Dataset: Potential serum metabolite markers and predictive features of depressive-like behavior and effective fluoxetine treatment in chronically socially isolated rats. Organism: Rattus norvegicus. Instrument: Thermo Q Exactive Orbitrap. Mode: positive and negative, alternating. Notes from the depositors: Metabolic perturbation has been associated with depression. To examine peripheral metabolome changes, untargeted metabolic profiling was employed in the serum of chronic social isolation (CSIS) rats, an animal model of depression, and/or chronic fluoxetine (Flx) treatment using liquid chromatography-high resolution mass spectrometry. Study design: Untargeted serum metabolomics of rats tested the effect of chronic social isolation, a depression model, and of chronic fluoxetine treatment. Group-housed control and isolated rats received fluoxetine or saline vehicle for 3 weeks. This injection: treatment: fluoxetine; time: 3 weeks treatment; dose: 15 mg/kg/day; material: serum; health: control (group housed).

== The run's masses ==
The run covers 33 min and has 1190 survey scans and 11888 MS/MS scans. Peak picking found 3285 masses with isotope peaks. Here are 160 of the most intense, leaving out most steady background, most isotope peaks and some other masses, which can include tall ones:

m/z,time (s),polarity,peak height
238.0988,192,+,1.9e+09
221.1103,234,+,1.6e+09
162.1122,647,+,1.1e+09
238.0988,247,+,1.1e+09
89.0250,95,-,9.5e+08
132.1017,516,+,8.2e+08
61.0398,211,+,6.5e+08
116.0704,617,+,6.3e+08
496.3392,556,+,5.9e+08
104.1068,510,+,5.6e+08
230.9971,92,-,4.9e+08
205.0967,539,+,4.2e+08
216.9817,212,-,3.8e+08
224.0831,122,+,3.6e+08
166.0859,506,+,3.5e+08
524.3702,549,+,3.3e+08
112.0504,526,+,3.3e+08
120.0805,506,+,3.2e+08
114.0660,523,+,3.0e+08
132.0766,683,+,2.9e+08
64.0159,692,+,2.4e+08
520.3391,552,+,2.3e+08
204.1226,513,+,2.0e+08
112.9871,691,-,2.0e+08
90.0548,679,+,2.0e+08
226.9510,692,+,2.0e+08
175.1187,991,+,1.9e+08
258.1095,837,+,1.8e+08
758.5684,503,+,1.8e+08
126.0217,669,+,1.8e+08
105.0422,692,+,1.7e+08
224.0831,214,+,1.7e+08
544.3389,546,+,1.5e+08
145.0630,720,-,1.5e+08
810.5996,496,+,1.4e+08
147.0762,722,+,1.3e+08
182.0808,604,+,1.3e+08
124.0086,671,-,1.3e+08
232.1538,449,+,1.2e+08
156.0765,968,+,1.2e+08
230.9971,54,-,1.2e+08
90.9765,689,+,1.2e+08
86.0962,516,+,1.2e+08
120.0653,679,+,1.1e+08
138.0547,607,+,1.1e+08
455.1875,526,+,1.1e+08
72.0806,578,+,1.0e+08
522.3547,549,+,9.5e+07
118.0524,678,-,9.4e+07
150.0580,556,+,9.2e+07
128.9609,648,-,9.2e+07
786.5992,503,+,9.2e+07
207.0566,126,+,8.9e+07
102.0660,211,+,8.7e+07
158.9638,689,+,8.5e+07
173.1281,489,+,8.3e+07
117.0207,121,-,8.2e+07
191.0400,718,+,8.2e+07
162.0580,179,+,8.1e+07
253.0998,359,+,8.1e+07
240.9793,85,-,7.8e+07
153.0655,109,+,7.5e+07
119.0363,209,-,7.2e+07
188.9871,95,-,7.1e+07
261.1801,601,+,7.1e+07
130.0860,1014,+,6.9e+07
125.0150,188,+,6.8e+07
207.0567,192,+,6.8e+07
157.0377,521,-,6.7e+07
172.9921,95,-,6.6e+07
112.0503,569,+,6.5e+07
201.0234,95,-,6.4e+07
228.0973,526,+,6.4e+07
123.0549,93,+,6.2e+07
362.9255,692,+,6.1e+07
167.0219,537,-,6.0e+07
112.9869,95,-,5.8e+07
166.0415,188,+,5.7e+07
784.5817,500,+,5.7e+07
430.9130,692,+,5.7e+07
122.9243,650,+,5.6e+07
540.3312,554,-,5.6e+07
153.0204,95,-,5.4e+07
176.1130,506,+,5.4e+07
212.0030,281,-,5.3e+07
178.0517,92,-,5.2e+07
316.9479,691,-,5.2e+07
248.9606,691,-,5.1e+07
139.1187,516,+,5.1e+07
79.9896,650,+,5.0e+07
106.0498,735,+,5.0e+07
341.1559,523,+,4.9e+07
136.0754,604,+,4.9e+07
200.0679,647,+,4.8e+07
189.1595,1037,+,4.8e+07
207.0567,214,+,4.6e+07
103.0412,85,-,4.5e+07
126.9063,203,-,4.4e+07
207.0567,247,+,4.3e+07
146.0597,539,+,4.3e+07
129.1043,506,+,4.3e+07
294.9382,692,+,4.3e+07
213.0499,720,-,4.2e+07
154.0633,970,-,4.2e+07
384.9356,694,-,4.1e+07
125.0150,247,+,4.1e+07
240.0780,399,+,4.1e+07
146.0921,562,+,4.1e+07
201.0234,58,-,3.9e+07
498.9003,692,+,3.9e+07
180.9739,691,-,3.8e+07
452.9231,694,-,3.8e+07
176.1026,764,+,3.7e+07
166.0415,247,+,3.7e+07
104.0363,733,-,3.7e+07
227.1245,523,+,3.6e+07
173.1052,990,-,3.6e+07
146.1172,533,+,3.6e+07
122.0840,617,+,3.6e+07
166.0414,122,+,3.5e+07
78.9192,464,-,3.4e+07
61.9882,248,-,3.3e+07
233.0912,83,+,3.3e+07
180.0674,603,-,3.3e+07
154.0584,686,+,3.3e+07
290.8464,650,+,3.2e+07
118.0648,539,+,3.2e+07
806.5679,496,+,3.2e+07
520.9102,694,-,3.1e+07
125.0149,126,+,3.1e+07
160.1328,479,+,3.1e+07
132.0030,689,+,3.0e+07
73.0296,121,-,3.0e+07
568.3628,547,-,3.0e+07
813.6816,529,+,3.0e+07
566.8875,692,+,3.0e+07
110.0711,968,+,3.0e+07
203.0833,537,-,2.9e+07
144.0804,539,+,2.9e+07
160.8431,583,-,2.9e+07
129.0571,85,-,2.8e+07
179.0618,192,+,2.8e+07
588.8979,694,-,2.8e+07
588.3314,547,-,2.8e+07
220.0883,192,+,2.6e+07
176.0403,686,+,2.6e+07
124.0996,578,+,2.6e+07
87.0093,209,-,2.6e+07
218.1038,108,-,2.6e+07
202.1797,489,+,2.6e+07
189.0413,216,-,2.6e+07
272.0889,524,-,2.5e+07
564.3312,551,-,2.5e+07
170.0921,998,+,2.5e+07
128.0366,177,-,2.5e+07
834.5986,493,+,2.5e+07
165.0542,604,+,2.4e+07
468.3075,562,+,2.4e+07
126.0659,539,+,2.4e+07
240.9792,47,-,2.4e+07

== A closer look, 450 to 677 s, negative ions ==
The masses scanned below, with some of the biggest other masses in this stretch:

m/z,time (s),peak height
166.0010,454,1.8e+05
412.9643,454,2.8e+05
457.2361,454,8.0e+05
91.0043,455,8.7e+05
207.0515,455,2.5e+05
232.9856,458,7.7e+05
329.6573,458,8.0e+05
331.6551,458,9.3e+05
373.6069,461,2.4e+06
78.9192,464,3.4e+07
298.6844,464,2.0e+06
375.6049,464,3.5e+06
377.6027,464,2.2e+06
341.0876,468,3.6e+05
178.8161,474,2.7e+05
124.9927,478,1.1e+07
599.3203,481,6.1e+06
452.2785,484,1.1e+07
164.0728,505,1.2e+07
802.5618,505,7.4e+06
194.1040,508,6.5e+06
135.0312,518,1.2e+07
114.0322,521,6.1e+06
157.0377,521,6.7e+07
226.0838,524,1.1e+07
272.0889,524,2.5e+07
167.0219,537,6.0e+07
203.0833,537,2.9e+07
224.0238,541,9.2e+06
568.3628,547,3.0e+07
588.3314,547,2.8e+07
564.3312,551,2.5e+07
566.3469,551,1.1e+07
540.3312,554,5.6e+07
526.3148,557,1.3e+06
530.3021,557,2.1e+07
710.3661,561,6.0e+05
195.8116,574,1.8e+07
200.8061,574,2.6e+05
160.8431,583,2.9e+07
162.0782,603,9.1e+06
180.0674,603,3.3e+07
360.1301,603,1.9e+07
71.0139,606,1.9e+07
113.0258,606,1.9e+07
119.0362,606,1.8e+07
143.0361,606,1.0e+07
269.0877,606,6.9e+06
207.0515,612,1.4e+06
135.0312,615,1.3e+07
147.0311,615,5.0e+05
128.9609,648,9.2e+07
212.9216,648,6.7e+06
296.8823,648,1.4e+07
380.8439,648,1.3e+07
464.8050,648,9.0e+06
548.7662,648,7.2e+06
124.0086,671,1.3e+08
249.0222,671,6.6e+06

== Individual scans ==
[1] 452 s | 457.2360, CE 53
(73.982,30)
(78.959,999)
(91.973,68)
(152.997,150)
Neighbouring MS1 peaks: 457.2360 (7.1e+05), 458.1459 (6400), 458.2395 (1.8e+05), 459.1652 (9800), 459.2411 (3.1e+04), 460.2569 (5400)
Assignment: Tentatively the lipid LPA 20:4 (C23H39O7P, [M-H]-). This scan alone may not settle the call.
Peaks:
  78.959 O3P-
  152.997 C3H6O5P-

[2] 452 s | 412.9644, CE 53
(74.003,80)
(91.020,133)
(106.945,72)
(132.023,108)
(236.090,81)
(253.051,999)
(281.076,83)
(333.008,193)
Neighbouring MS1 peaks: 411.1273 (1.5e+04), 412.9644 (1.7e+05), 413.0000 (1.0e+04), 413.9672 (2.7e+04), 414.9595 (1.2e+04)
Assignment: Composition C15H9O10S2-; not identified further. Much of the strong signal is not assigned to this ion.

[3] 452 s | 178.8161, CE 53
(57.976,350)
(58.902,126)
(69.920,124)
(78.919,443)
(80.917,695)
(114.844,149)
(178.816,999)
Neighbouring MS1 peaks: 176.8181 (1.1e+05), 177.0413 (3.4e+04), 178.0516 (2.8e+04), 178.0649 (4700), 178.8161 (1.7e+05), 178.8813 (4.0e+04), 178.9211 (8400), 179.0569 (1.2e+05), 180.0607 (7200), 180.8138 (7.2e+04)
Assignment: Reads as inorganic or metal-containing ion.

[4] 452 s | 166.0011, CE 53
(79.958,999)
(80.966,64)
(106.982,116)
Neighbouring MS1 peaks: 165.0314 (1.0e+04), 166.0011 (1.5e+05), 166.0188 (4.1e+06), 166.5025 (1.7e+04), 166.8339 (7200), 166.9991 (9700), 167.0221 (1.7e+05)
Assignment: Reads as inorganic or metal-containing ion. The spectrum may be mixed.

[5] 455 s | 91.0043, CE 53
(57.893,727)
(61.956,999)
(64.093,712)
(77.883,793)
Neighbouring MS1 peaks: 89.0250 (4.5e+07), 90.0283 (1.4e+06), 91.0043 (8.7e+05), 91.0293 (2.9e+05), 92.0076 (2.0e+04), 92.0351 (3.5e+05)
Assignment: Reads as inorganic or metal-containing ion.

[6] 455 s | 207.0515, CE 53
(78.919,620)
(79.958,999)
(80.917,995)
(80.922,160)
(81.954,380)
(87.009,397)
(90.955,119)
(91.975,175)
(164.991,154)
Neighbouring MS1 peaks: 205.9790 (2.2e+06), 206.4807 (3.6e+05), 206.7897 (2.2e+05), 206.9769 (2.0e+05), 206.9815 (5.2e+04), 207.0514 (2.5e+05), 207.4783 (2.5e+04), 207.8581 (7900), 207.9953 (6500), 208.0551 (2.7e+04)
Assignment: Ion formula probably C7H11O7-. This scan alone may not settle the call. Much of the strong signal is not assigned to this ion. The spectrum may be mixed.

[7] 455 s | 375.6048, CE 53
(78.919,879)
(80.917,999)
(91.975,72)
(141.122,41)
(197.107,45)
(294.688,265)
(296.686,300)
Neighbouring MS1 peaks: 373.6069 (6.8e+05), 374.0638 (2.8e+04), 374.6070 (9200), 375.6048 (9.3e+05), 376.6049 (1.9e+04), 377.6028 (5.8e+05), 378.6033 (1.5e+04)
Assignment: Reads as inorganic or metal-containing ion.

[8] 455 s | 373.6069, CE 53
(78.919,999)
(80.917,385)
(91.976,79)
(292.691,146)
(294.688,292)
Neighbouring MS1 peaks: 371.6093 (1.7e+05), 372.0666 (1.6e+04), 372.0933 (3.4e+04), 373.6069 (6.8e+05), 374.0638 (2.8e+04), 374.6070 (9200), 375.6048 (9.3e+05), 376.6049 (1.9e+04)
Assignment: Reads as inorganic or metal-containing ion.

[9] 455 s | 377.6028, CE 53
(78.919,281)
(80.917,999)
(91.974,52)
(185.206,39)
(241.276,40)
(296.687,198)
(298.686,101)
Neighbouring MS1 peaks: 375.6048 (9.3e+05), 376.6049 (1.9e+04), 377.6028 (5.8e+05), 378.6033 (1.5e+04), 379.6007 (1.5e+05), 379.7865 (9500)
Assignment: Reads as inorganic or metal-containing ion.

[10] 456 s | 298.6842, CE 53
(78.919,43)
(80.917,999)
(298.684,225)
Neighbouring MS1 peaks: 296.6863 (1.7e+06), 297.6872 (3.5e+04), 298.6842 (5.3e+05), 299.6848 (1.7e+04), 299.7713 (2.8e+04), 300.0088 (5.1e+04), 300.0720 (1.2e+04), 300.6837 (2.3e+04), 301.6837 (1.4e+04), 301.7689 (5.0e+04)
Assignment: Reads as inorganic or metal-containing ion.

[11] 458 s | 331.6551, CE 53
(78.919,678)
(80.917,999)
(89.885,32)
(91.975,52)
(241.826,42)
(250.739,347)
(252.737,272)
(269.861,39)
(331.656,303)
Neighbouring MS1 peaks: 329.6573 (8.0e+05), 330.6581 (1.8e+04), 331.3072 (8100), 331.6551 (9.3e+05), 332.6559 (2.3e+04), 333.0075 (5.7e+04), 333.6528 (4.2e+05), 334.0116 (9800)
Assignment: Reads as inorganic or metal-containing ion.

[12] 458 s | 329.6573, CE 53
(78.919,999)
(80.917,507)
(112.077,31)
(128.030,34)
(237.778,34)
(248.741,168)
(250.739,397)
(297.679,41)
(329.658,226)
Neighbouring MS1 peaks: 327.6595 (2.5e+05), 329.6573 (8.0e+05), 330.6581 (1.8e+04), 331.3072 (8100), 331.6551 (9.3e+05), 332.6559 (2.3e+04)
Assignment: Reads as inorganic or metal-containing ion.

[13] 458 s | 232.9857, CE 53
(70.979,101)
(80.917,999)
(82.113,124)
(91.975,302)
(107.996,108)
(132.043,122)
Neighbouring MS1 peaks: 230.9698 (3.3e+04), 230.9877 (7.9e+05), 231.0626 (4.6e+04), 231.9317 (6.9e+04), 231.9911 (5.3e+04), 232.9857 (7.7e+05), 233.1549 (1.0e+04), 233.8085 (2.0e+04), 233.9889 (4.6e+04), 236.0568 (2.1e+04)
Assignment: Reads as inorganic or metal-containing ion.

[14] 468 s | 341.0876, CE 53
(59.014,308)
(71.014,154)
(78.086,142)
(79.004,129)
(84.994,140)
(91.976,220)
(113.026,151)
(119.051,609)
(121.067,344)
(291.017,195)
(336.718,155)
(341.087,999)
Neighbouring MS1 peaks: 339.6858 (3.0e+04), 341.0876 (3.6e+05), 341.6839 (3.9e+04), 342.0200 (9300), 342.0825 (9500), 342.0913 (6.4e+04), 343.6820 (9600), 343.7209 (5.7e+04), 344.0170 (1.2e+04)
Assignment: Not annotated.

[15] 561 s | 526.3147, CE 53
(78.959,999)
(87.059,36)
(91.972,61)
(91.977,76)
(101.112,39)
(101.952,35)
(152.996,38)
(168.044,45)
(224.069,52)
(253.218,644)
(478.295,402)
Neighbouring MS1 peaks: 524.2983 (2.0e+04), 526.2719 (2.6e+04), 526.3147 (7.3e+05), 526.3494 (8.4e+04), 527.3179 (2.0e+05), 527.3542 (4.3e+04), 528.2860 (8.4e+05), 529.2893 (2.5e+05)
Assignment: Composition C24H49NO9P-; not identified further. Likely class: Glycerophospholipids. Another ion of the same compound would help confirm this.
Peaks:
  78.959 O3P-
  168.044 C4H11NO4P-
  253.218 C16H29O2-
  478.295 C23H45NO7P- (loss of CH4O2)

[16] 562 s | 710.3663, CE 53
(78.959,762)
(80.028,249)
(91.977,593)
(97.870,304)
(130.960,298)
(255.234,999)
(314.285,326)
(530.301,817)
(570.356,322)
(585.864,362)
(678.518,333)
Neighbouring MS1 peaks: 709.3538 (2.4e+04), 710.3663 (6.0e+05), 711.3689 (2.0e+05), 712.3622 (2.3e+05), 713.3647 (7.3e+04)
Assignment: Candidate ion formulas, none certain: C37H57ClNO10-, score 0.09.

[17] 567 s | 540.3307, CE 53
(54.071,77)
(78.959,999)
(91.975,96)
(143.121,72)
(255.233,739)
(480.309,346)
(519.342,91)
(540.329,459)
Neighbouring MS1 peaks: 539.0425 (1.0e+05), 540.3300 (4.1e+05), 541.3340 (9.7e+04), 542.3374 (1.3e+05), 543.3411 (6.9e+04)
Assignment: LPC 16:0, C24H50NO7P, [M+HCOO]-; lysophosphatidylcholine by its class-specific fragments. The spectrum gives chain length, not branching or attachment site.
Peaks:
  78.959 O3P-
  255.233 C16H31O2-
  540.329 C25H51NO9P- precursor

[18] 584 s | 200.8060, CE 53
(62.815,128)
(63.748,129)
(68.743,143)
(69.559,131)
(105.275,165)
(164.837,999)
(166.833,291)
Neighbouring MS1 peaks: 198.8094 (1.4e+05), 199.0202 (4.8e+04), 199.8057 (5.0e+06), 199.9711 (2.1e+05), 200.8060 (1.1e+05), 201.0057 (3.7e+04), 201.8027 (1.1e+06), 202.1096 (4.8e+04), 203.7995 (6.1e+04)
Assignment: Reads as inorganic or metal-containing ion.

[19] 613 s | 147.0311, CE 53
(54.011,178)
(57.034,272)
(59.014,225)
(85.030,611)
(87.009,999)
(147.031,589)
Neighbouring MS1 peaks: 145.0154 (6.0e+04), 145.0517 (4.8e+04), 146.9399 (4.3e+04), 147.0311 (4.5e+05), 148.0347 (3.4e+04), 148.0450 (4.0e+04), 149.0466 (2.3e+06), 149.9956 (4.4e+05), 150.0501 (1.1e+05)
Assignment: Composition C5H7O5-; not identified further.
Peaks:
  57.034 C3H5O- (loss of C2H2O4)
  59.014 C2H3O2- (loss of C3H4O3)
  85.030 C4H5O2- (loss of CH2O3)
  87.009 C3H3O3- (loss of C2H4O2)
  147.031 C5H7O5- precursor

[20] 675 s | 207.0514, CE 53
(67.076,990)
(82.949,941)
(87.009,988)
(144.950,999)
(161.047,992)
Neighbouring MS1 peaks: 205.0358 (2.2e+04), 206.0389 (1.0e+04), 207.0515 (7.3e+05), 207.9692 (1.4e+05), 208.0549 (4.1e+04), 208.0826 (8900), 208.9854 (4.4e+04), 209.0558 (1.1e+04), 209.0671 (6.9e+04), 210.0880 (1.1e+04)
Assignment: Ion formula probably C7H11O7-. This scan alone may not settle the call.

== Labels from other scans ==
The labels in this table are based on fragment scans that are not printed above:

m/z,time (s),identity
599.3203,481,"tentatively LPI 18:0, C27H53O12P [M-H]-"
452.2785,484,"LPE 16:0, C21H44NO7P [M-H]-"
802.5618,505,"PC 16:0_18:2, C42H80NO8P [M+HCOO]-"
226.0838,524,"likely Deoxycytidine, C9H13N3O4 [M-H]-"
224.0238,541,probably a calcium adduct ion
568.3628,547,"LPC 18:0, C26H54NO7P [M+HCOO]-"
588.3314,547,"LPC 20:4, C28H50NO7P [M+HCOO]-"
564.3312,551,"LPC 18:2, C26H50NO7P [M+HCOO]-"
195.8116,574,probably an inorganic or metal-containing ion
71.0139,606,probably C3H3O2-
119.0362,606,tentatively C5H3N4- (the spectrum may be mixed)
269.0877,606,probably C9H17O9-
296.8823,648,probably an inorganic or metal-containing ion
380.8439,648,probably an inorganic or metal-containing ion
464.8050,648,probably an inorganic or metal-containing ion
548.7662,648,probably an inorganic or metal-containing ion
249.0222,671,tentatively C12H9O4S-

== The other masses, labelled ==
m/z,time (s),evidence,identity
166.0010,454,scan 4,probably an inorganic or metal-containing ion
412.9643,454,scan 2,probably C15H9O10S2- (the spectrum may be mixed)
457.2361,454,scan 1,"tentatively LPA 20:4, C23H39O7P [M-H]-"
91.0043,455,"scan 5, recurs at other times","probably an inorganic or metal-containing ion (perhaps background, or a peak's tail)"
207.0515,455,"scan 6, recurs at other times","tentatively C7H11O7- (the spectrum may be mixed) (perhaps background, or a peak's tail)"
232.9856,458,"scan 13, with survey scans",probably an isotope peak of 230.9876
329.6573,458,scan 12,probably an inorganic or metal-containing ion
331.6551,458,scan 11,probably an inorganic or metal-containing ion
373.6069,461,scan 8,probably an inorganic or metal-containing ion
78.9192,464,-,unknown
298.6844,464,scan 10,probably an inorganic or metal-containing ion
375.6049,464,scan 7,probably an inorganic or metal-containing ion
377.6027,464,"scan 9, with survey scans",probably an isotope peak of 375.6049
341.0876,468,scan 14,unknown
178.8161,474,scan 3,probably an inorganic or metal-containing ion
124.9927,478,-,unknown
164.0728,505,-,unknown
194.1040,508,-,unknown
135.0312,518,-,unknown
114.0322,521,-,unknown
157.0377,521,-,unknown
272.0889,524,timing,probably [M+HCOO]- of the molecule that gives 226.0838 (likely Deoxycytidine)
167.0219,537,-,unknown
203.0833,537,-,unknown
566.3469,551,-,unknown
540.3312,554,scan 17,"LPC 16:0, C24H50NO7P [M+HCOO]-"
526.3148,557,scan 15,probably C24H49NO9P-
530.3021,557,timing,probably [M+Cl]- of the molecule that gives 540.3312 (LPC 16:0)
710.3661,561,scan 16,unknown
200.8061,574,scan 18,probably an inorganic or metal-containing ion
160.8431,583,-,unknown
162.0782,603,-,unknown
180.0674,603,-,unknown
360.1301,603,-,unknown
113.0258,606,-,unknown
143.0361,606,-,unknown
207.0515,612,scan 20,tentatively C7H11O7-
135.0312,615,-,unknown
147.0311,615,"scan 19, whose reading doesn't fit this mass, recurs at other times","unknown (perhaps background, or a peak's tail)"
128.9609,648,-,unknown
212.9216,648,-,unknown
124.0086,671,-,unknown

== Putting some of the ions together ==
- At 524 s, 2 masses probably come from one molecule, likely Deoxycytidine (C9H13N3O4): 226.0838 [M-H]- and 272.0889 [M+HCOO]-.
- At 554 s, 2 masses probably come from one molecule, LPC 16:0 (C24H50NO7P): 540.3312 [M+HCOO]- and 530.3021 [M+Cl]-.